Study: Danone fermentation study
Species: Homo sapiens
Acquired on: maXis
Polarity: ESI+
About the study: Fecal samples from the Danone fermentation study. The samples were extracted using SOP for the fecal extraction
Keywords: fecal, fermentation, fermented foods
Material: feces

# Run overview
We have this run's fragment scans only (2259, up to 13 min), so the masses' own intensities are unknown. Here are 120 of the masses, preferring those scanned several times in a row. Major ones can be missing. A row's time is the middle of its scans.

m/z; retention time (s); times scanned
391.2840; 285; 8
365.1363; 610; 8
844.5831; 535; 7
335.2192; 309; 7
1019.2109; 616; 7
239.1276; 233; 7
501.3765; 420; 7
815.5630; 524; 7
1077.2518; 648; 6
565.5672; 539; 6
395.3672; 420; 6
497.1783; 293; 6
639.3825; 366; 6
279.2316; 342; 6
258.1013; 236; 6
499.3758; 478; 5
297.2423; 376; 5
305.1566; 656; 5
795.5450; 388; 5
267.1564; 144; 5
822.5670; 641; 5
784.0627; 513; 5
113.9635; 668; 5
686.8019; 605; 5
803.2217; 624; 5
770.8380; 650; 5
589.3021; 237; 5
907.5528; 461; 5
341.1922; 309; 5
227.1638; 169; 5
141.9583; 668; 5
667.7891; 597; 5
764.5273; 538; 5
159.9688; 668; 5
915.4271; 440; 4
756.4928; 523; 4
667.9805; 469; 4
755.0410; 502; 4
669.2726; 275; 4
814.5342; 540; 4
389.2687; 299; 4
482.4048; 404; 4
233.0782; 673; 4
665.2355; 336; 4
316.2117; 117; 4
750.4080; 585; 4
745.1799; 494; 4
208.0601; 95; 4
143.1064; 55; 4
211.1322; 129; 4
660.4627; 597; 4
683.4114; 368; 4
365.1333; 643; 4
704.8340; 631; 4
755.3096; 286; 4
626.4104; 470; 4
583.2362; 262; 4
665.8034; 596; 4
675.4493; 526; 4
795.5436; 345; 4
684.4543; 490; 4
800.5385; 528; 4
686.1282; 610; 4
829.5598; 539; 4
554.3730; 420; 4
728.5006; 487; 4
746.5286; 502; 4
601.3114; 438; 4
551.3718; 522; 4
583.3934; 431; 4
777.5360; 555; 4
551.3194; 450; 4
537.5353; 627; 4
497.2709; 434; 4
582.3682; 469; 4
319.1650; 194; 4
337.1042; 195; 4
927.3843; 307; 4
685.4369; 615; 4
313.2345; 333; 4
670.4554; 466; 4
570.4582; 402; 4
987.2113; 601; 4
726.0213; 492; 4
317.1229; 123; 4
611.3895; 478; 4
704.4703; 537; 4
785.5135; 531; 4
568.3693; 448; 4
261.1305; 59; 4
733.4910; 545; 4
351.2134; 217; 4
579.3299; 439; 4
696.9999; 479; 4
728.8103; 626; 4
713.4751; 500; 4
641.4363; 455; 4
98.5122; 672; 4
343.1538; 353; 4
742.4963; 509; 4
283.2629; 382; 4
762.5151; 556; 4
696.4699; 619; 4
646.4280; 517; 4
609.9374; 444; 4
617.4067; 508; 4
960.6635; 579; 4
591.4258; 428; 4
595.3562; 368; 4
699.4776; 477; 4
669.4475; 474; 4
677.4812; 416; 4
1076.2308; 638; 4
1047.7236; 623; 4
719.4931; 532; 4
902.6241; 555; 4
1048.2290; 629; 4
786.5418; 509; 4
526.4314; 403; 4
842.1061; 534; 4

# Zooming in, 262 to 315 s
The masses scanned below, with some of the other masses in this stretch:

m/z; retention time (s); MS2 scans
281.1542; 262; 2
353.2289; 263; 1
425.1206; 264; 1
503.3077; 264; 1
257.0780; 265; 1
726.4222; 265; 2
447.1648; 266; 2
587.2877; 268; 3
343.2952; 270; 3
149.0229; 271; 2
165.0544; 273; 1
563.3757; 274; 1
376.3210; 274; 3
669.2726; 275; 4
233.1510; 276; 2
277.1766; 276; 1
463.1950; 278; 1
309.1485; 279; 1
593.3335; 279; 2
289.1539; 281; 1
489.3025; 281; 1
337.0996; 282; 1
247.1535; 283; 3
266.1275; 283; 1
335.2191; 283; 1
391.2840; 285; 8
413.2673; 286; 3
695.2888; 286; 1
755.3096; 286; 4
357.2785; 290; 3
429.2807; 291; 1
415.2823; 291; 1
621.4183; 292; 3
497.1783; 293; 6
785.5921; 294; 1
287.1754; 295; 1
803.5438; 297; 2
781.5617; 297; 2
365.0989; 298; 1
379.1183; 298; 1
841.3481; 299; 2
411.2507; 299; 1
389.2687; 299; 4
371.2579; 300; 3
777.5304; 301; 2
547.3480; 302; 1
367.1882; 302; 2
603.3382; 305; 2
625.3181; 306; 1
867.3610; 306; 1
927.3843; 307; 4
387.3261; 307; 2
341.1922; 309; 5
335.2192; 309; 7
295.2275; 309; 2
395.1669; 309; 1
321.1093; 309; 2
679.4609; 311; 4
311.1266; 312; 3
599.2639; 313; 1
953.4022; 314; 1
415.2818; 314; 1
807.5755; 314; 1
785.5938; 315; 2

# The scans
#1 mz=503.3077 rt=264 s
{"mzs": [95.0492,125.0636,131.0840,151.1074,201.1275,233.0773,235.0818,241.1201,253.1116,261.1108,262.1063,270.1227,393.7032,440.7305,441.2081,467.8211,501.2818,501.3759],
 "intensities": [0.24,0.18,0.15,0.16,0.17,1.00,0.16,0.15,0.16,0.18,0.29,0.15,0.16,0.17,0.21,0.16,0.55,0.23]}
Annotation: Fragments with one fitting formula: 151.1074 C5H15N2O3+.

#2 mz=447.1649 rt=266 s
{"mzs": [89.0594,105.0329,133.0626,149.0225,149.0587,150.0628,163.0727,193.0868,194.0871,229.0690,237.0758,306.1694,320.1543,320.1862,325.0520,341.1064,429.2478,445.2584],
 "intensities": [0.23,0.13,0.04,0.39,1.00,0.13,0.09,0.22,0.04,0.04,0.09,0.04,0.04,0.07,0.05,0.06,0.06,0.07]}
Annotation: Tentative composition C23H27O9+. This scan alone may not settle the call.

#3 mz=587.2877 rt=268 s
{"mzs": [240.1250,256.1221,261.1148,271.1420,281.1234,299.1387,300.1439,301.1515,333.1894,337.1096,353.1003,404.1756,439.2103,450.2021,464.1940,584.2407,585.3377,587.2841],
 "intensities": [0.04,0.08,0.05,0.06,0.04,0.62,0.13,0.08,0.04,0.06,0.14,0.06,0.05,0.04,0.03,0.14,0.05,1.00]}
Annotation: Tentative composition C33H39N4O6+. Estimated probability 0.79. Likely class: Tetrapyrroles and derivatives.
Chance of each structure for C33H38N4O6 [M+H]+:
- CC=C1C(=Cc2[nH]c(C=c3[nH]c(=CC4=NC(=O)C(CC)=C4C)c(C)c3CCC(=O)O)c(CCC(=O)O)c2C)N=C(O)C1C, p=0.09
- C=Cc1c(CC2=NC(=O)C(CCC(=O)O)=C2C)[nH]c(Cc2[nH]c(CC3=NC(=O)C(CCC(=O)O)=C3C)c(C)c2CC)c1C, p=0.05
- C=CC1=C(C)C(=Cc2[nH]c(Cc3[nH]c(C=C4NC(=O)C(C=C)=C4C)c(C)c3CCC(O)O)c(CCC(=O)O)c2C)NC1=O, p=0.03
- other, p=0.83
Peaks:
- 256.1221 C15H16N2O2+•
- 271.1420 C13H21NO5+•
- 281.1234 C12H17N4O4+
- 299.1387 C17H19N2O3+
- 301.1515 C12H21N4O5+
- 337.1096 C21H13N4O+
- 439.2103 C26H31O6+
- 450.2021 C25H28N3O5+
- 587.2841 C33H39N4O6+ precursor

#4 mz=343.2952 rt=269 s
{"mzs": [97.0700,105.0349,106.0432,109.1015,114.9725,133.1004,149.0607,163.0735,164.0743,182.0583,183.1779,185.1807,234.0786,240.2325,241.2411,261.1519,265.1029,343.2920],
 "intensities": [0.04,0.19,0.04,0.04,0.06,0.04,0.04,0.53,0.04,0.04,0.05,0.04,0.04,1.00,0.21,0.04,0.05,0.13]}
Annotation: Tentative composition C19H39N2O3+. This scan alone may not settle the call. Estimated probability 0.87.
Peaks:
- 109.1015 C8H13+
- 149.0607 C9H9O2+
- 240.2325 C15H30NO+
- 343.2920 C19H39N2O3+ precursor

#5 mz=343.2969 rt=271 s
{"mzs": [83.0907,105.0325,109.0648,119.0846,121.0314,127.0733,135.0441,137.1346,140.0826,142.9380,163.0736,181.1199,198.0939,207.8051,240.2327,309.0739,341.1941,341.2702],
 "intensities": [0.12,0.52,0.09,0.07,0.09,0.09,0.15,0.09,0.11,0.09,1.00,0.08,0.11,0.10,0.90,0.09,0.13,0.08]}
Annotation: Tentative composition C19H39N2O3+. This scan alone may not settle the call.

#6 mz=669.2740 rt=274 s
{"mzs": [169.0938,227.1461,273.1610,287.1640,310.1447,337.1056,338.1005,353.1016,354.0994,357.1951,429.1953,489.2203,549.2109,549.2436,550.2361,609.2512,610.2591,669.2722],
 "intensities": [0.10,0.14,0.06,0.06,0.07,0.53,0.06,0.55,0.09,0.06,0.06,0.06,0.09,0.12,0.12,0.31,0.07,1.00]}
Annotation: Tentative composition C30H46NaO15+. This scan alone may not settle the call. Estimated probability 0.81.
Peaks:
- 287.1640 C18H23O3+
- 338.1005 C16H18O8+•
- 429.1953 C17H33O12+
- 489.2203 C19H37O14+
- 550.2361 C26H39NaO11+•
- 609.2512 C28H42NaO13+ (C2H4O2 lost)
- 669.2722 C30H46NaO15+ precursor

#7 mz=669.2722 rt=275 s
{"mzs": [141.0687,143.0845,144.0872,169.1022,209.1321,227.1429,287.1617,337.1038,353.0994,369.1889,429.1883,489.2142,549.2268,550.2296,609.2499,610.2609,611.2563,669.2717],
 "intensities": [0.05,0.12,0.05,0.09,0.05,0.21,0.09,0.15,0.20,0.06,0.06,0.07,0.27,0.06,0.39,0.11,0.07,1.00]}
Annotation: Tentative composition C30H46NaO15+. Estimated probability 0.69.
Peaks:
- 169.1022 C13H13+
- 209.1321 C16H17+
- 227.1429 C16H19O+
- 287.1617 C16H24NaO3+
- 429.1883 C22H30NaO7+
- 609.2499 C28H42NaO13+ (C2H4O2 lost)
- 669.2717 C30H46NaO15+ precursor

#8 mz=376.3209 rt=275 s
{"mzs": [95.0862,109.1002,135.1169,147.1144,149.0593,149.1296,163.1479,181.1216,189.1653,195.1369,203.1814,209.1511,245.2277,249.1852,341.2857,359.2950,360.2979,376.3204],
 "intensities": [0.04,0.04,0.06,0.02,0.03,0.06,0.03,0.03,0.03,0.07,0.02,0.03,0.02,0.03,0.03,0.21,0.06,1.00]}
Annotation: The ion is C24H42NO2+. Estimated probability 1.00. Likely class: Steroids and steroid derivatives.
Peaks:
- 95.0862 C7H11+
- 135.1169 C10H15+
- 149.0593 C9H9O2+
- 163.1479 C12H19+
- 181.1216 C11H17O2+
- 195.1369 C12H19O2+
- 245.2277 C18H29+
- 249.1852 C16H25O2+
- 341.2857 C24H37O+ (H2O + NH3 lost)
- 359.2950 C24H39O2+ (NH3 lost)
- 376.3204 C24H42NO2+ precursor

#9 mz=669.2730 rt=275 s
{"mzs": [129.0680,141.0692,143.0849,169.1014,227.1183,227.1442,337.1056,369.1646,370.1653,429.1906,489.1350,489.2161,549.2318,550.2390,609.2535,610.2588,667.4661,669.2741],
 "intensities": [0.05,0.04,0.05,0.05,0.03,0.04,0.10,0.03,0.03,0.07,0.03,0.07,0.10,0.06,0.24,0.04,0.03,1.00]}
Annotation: Tentative composition C30H46NaO15+. This scan alone may not settle the call. Estimated probability 0.80.
Peaks:
- 141.0692 C11H9+
- 143.0849 C11H11+
- 169.1014 C13H13+
- 227.1442 C16H19O+
- 429.1906 C22H30NaO7+
- 489.2161 C19H37O14+

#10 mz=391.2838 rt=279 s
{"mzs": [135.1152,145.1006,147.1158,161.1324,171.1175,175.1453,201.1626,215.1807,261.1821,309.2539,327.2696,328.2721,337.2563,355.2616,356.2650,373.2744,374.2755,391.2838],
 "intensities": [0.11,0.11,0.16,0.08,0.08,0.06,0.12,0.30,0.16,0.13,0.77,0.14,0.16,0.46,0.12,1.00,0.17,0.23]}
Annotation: [M+H]+ of C24H38O4; a weak lead is 12-Ketolithocholic acid, CC(CCC(=O)O)C1CCC2C3CCC4CC(O)CCC4(C)C3CC(=O)C12C or something close to it. Estimated probability 0.52. Likely class: Steroids and steroid derivatives.
Chance of each structure for C24H38O4 [M+H]+:
- 12-Ketolithocholic acid, CC(CCC(=O)O)C1CCC2C3CCC4CC(O)CCC4(C)C3CC(=O)C12C, p=0.24
- 3beta-Hydroxy-11-oxo-5beta-cholan-24-oic Acid, CC(CCC(=O)O)C1CCC2C3CCC4CC(O)CCC4(C)C3C(=O)CC12C, p=0.08
- 3a,7k-chenodeoxy-cholic-acid, CC(CCC(=O)O)C1CCC2C3C(=O)CC4CC(O)CCC4(C)C3CCC12C, p=0.05
- other, p=0.63
Peaks:
- 145.1006 C11H13+
- 161.1324 C12H17+
- 171.1175 C13H15+
- 215.1807 C16H23+
- 327.2696 C23H35O+ (CH2O2 + H2O lost)
- 355.2616 C24H35O2+ (2 H2O lost)
- 373.2744 C24H37O3+ (H2O lost)
- 391.2838 C24H39O4+ precursor

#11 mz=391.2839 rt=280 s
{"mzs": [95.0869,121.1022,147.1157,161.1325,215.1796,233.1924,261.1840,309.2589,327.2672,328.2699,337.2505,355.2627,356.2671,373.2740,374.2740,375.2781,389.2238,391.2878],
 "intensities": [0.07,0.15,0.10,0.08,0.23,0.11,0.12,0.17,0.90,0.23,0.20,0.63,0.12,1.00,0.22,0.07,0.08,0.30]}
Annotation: [M+H]+ of C24H38O4; a weak lead is 12-Ketolithocholic acid, CC(CCC(=O)O)C1CCC2C3CCC4CC(O)CCC4(C)C3CC(=O)C12C or something close to it. Estimated probability 0.53. Likely class: Steroids and steroid derivatives.
Chance of each structure for C24H38O4 [M+H]+:
- 12-Ketolithocholic acid, CC(CCC(=O)O)C1CCC2C3CCC4CC(O)CCC4(C)C3CC(=O)C12C, p=0.24
- 3beta-Hydroxy-11-oxo-5beta-cholan-24-oic Acid, CC(CCC(=O)O)C1CCC2C3CCC4CC(O)CCC4(C)C3C(=O)CC12C, p=0.08
- 3a,7k-chenodeoxy-cholic-acid, CC(CCC(=O)O)C1CCC2C3C(=O)CC4CC(O)CCC4(C)C3CCC12C, p=0.05
- other, p=0.63
Peaks:
- 121.1022 C9H13+
- 161.1325 C12H17+
- 215.1796 C16H23+
- 261.1840 C17H25O2+
- 309.2589 C23H33+
- 327.2672 C23H35O+ (CH2O2 + H2O lost)
- 355.2627 C24H35O2+ (2 H2O lost)
- 373.2740 C24H37O3+ (H2O lost)
- 391.2878 C24H39O4+ precursor

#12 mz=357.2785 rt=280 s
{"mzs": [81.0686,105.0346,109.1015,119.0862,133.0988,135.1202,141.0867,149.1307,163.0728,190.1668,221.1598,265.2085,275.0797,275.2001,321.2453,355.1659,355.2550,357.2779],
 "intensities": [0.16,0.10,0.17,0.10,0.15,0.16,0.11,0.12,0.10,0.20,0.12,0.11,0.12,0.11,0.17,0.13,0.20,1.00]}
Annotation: Tentative composition C24H37O2+.

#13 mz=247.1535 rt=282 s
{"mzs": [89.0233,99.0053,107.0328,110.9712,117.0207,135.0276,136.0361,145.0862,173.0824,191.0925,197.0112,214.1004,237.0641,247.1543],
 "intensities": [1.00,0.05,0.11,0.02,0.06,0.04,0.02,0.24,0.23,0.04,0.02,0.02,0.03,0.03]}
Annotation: Ion C12H23O5+, likely [M+H]+ of C12H22O5; structure open. This scan alone may not settle the call. Estimated probability 0.91.
Chance of each structure for C12H22O5 [M+H]+:
- dibutyl (s)-malate, CCCCOC(=O)CC(O)C(=O)OCCCC, p=0.17
- butyl 2-(2-butoxy-2-oxoethoxy)acetate, CCCCOC(=O)COCC(=O)OCCCC, p=0.05
- other, p=0.78
Peaks:
- 89.0233 C3H5O3+
- 145.0862 C7H13O3+
- 247.1543 C12H23O5+ precursor

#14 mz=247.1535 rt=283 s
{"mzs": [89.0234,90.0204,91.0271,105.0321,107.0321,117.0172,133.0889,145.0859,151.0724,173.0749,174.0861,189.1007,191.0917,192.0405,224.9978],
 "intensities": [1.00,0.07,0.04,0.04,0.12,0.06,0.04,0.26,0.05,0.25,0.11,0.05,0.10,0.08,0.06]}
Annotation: Ion C12H23O5+, likely [M+H]+ of C12H22O5; structure open. This scan alone may not settle the call. Estimated probability 0.76.
Chance of each structure for C12H22O5 [M+H]+:
- butyl 2-(2-butoxy-2-oxoethoxy)acetate, CCCCOC(=O)COCC(=O)OCCCC, p=0.14
- dibutyl (s)-malate, CCCCOC(=O)CC(O)C(=O)OCCCC, p=0.09
- other, p=0.77
Peaks:
- 89.0234 C3H5O3+
- 145.0859 C7H13O3+
- 191.0917 C8H15O5+ (C4H8 lost)

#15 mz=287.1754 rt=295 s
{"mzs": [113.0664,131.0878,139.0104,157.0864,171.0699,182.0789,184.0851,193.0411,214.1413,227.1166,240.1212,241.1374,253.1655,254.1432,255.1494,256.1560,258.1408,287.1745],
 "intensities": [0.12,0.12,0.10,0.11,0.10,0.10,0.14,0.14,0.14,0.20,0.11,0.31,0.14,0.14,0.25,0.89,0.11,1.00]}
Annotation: Tentative composition C17H23N2O2+.

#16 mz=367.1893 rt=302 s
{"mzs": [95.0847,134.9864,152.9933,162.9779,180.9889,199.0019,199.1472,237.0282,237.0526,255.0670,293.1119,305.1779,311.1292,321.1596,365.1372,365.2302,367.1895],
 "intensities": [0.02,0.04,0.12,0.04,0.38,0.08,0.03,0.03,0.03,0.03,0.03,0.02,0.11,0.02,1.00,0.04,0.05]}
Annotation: Tentative composition C16H32O7P+. This scan alone may not settle the call. Much of the strong signal is not assigned to this ion.

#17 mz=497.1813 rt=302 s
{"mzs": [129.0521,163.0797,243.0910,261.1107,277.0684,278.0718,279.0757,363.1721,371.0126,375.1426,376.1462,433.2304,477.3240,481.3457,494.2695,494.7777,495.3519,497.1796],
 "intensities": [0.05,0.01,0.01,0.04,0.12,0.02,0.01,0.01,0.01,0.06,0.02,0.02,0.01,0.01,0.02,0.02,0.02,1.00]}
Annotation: Tentative composition C25H30NaO9+. This scan alone may not settle the call. Estimated probability 0.77.
Peaks:
- 129.0521 C4H10NaO3+
- 277.0684 C12H14NaO6+
- 497.1796 C25H30NaO9+ precursor

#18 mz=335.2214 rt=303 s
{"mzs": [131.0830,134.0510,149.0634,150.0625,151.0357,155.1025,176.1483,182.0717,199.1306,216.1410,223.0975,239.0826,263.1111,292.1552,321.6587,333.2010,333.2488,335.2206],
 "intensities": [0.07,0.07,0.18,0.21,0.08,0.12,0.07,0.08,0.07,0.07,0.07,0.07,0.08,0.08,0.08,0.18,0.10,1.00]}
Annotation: Tentative composition C20H31O4+.

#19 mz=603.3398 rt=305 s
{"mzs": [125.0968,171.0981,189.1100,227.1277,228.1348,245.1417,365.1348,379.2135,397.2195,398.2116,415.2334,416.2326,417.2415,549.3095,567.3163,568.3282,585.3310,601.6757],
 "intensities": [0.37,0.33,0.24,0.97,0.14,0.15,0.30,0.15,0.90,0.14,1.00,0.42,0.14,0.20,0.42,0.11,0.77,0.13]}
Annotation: Tentative composition C30H51O12+. This scan alone may not settle the call.

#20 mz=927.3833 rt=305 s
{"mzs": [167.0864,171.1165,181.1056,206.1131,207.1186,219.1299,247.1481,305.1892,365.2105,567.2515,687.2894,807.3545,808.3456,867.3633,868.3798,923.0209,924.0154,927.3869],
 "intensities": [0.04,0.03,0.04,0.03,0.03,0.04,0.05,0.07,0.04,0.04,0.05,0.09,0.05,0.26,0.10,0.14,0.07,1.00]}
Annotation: Losses from the precursor: C2H4O2 to 867.3633. Fragments with one fitting formula: 171.1165 C13H15+.

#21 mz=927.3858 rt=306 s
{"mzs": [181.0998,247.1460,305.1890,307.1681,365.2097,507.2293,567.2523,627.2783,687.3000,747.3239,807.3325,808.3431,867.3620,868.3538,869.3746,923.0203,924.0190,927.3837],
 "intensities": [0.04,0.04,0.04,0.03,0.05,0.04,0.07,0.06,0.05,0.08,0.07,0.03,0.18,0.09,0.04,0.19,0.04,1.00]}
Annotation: Losses from the precursor: C2H4O2 to 867.3620, C6H12O6 to 747.3239.

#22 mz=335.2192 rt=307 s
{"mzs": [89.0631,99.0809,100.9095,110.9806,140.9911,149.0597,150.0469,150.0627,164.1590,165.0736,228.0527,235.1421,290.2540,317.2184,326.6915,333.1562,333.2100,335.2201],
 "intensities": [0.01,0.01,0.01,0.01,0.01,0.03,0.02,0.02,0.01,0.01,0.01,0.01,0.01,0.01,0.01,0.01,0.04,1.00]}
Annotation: The ion is C18H32NaO4+. This scan alone may not settle the call.

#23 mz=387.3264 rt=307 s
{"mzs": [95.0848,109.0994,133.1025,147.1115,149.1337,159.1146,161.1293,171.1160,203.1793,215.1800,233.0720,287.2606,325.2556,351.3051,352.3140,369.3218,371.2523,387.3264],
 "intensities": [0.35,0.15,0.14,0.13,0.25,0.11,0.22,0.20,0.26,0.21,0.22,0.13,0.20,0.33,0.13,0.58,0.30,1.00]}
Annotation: Tentative composition C26H43O2+.

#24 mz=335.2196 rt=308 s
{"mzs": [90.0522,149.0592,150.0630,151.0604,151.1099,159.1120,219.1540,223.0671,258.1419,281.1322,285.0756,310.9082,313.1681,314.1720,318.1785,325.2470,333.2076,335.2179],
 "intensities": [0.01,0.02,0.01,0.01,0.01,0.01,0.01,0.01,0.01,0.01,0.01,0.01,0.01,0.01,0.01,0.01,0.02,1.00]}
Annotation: The ion is C18H32NaO4+. This scan alone may not settle the call.

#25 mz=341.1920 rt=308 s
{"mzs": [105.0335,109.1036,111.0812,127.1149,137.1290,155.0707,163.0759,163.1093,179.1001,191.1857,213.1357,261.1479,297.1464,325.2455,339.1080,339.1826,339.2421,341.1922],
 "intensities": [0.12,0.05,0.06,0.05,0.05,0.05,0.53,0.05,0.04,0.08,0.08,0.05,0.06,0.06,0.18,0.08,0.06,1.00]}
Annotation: Fragments with one fitting formula: 111.0812 C7H11O+.

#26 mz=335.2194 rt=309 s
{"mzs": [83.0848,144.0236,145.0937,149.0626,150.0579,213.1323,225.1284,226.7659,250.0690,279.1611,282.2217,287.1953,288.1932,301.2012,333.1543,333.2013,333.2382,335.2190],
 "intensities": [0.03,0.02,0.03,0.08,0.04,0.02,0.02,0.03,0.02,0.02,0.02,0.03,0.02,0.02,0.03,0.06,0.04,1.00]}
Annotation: Tentative composition C18H32NaO4+.

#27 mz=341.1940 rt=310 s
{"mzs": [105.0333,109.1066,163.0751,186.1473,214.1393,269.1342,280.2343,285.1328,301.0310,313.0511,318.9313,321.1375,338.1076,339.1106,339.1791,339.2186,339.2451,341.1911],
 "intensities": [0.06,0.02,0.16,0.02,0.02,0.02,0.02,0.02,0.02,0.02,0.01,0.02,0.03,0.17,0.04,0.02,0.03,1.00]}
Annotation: Losses from the precursor: C4H8 to 285.1328.

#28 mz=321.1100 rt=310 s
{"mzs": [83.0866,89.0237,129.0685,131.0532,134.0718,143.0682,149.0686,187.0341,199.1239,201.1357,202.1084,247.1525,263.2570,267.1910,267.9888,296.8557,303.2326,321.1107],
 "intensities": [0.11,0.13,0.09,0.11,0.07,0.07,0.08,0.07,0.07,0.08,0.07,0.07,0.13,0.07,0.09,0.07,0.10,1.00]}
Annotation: Tentative composition C18H18NaO4+. This scan alone may not settle the call.

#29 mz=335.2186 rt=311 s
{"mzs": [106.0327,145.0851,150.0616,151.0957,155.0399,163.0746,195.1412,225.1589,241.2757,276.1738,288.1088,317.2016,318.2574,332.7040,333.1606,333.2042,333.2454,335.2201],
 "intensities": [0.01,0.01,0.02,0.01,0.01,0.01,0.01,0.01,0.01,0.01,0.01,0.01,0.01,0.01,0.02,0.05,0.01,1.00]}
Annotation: Tentative composition C18H32NaO4+. This scan alone may not settle the call.

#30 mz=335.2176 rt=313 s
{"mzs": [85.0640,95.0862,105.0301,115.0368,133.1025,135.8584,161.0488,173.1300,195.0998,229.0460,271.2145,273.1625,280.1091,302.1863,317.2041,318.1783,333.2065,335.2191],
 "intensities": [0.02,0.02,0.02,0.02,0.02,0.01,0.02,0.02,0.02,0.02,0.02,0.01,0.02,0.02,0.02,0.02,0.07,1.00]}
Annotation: Tentative composition C18H32NaO4+. This scan alone may not settle the call.

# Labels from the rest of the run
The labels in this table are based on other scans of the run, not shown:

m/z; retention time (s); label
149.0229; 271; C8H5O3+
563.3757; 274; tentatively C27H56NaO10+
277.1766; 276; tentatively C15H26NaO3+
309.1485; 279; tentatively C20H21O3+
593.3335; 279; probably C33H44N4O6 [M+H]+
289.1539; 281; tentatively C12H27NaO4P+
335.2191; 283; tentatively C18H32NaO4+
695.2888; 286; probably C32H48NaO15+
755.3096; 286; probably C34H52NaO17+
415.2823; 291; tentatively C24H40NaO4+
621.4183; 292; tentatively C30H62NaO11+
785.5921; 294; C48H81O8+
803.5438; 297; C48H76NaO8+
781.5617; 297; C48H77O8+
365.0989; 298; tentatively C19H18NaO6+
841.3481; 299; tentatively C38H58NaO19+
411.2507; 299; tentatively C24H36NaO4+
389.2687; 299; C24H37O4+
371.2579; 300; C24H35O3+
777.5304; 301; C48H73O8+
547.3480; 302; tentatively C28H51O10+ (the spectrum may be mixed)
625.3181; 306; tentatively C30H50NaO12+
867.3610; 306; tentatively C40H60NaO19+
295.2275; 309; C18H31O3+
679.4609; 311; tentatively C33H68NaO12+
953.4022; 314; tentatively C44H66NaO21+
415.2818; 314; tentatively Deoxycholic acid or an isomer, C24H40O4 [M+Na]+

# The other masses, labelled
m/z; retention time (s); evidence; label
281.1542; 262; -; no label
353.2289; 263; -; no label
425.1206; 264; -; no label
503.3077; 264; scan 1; no label
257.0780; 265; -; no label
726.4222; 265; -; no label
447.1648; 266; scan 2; tentatively C23H27O9+
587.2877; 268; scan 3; tentatively C33H39N4O6+
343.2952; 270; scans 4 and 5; tentatively C19H39N2O3+
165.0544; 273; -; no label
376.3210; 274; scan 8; C24H42NO2+
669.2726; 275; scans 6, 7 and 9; tentatively C30H46NaO15+
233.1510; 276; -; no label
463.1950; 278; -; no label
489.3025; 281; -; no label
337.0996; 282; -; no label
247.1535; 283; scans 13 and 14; probably C12H22O5 [M+H]+
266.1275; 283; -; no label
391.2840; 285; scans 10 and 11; tentatively 12-Ketolithocholic acid or an isomer, C24H38O4 [M+H]+
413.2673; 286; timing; probably [M+Na]+ of the molecule that gives 391.2840 (tentatively 12-Ketolithocholic acid or an isomer)
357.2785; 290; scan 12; tentatively C24H37O2+
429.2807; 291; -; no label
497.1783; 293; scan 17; tentatively C25H30NaO9+
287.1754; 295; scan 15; tentatively C17H23N2O2+
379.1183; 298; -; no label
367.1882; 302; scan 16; tentatively C16H32O7P+ (the spectrum may be mixed)
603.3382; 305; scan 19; tentatively C30H51O12+
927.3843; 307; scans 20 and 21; no label
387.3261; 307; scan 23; tentatively C26H43O2+
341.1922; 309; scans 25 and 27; no label
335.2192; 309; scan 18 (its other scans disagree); tentatively C20H31O4+
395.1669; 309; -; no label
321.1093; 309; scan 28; tentatively C18H18NaO4+
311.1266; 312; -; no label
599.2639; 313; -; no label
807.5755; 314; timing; probably [2M+Na]+ of the molecule that gives 415.2818 (tentatively Deoxycholic acid or an isomer)
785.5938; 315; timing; probably [2M+H]+ of the molecule that gives 415.2818 (tentatively Deoxycholic acid or an isomer)

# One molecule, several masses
- At 285 s, 2 masses probably come from one molecule, tentatively 12-Ketolithocholic acid or an isomer (C24H38O4): 391.2840 [M+H]+ and 413.2673 [M+Na]+.
- At 314 s, 3 masses probably come from one molecule, tentatively Deoxycholic acid or an isomer (C24H40O4): 415.2818 [M+Na]+, 785.5938 [2M+H]+ and 807.5755 [2M+Na]+.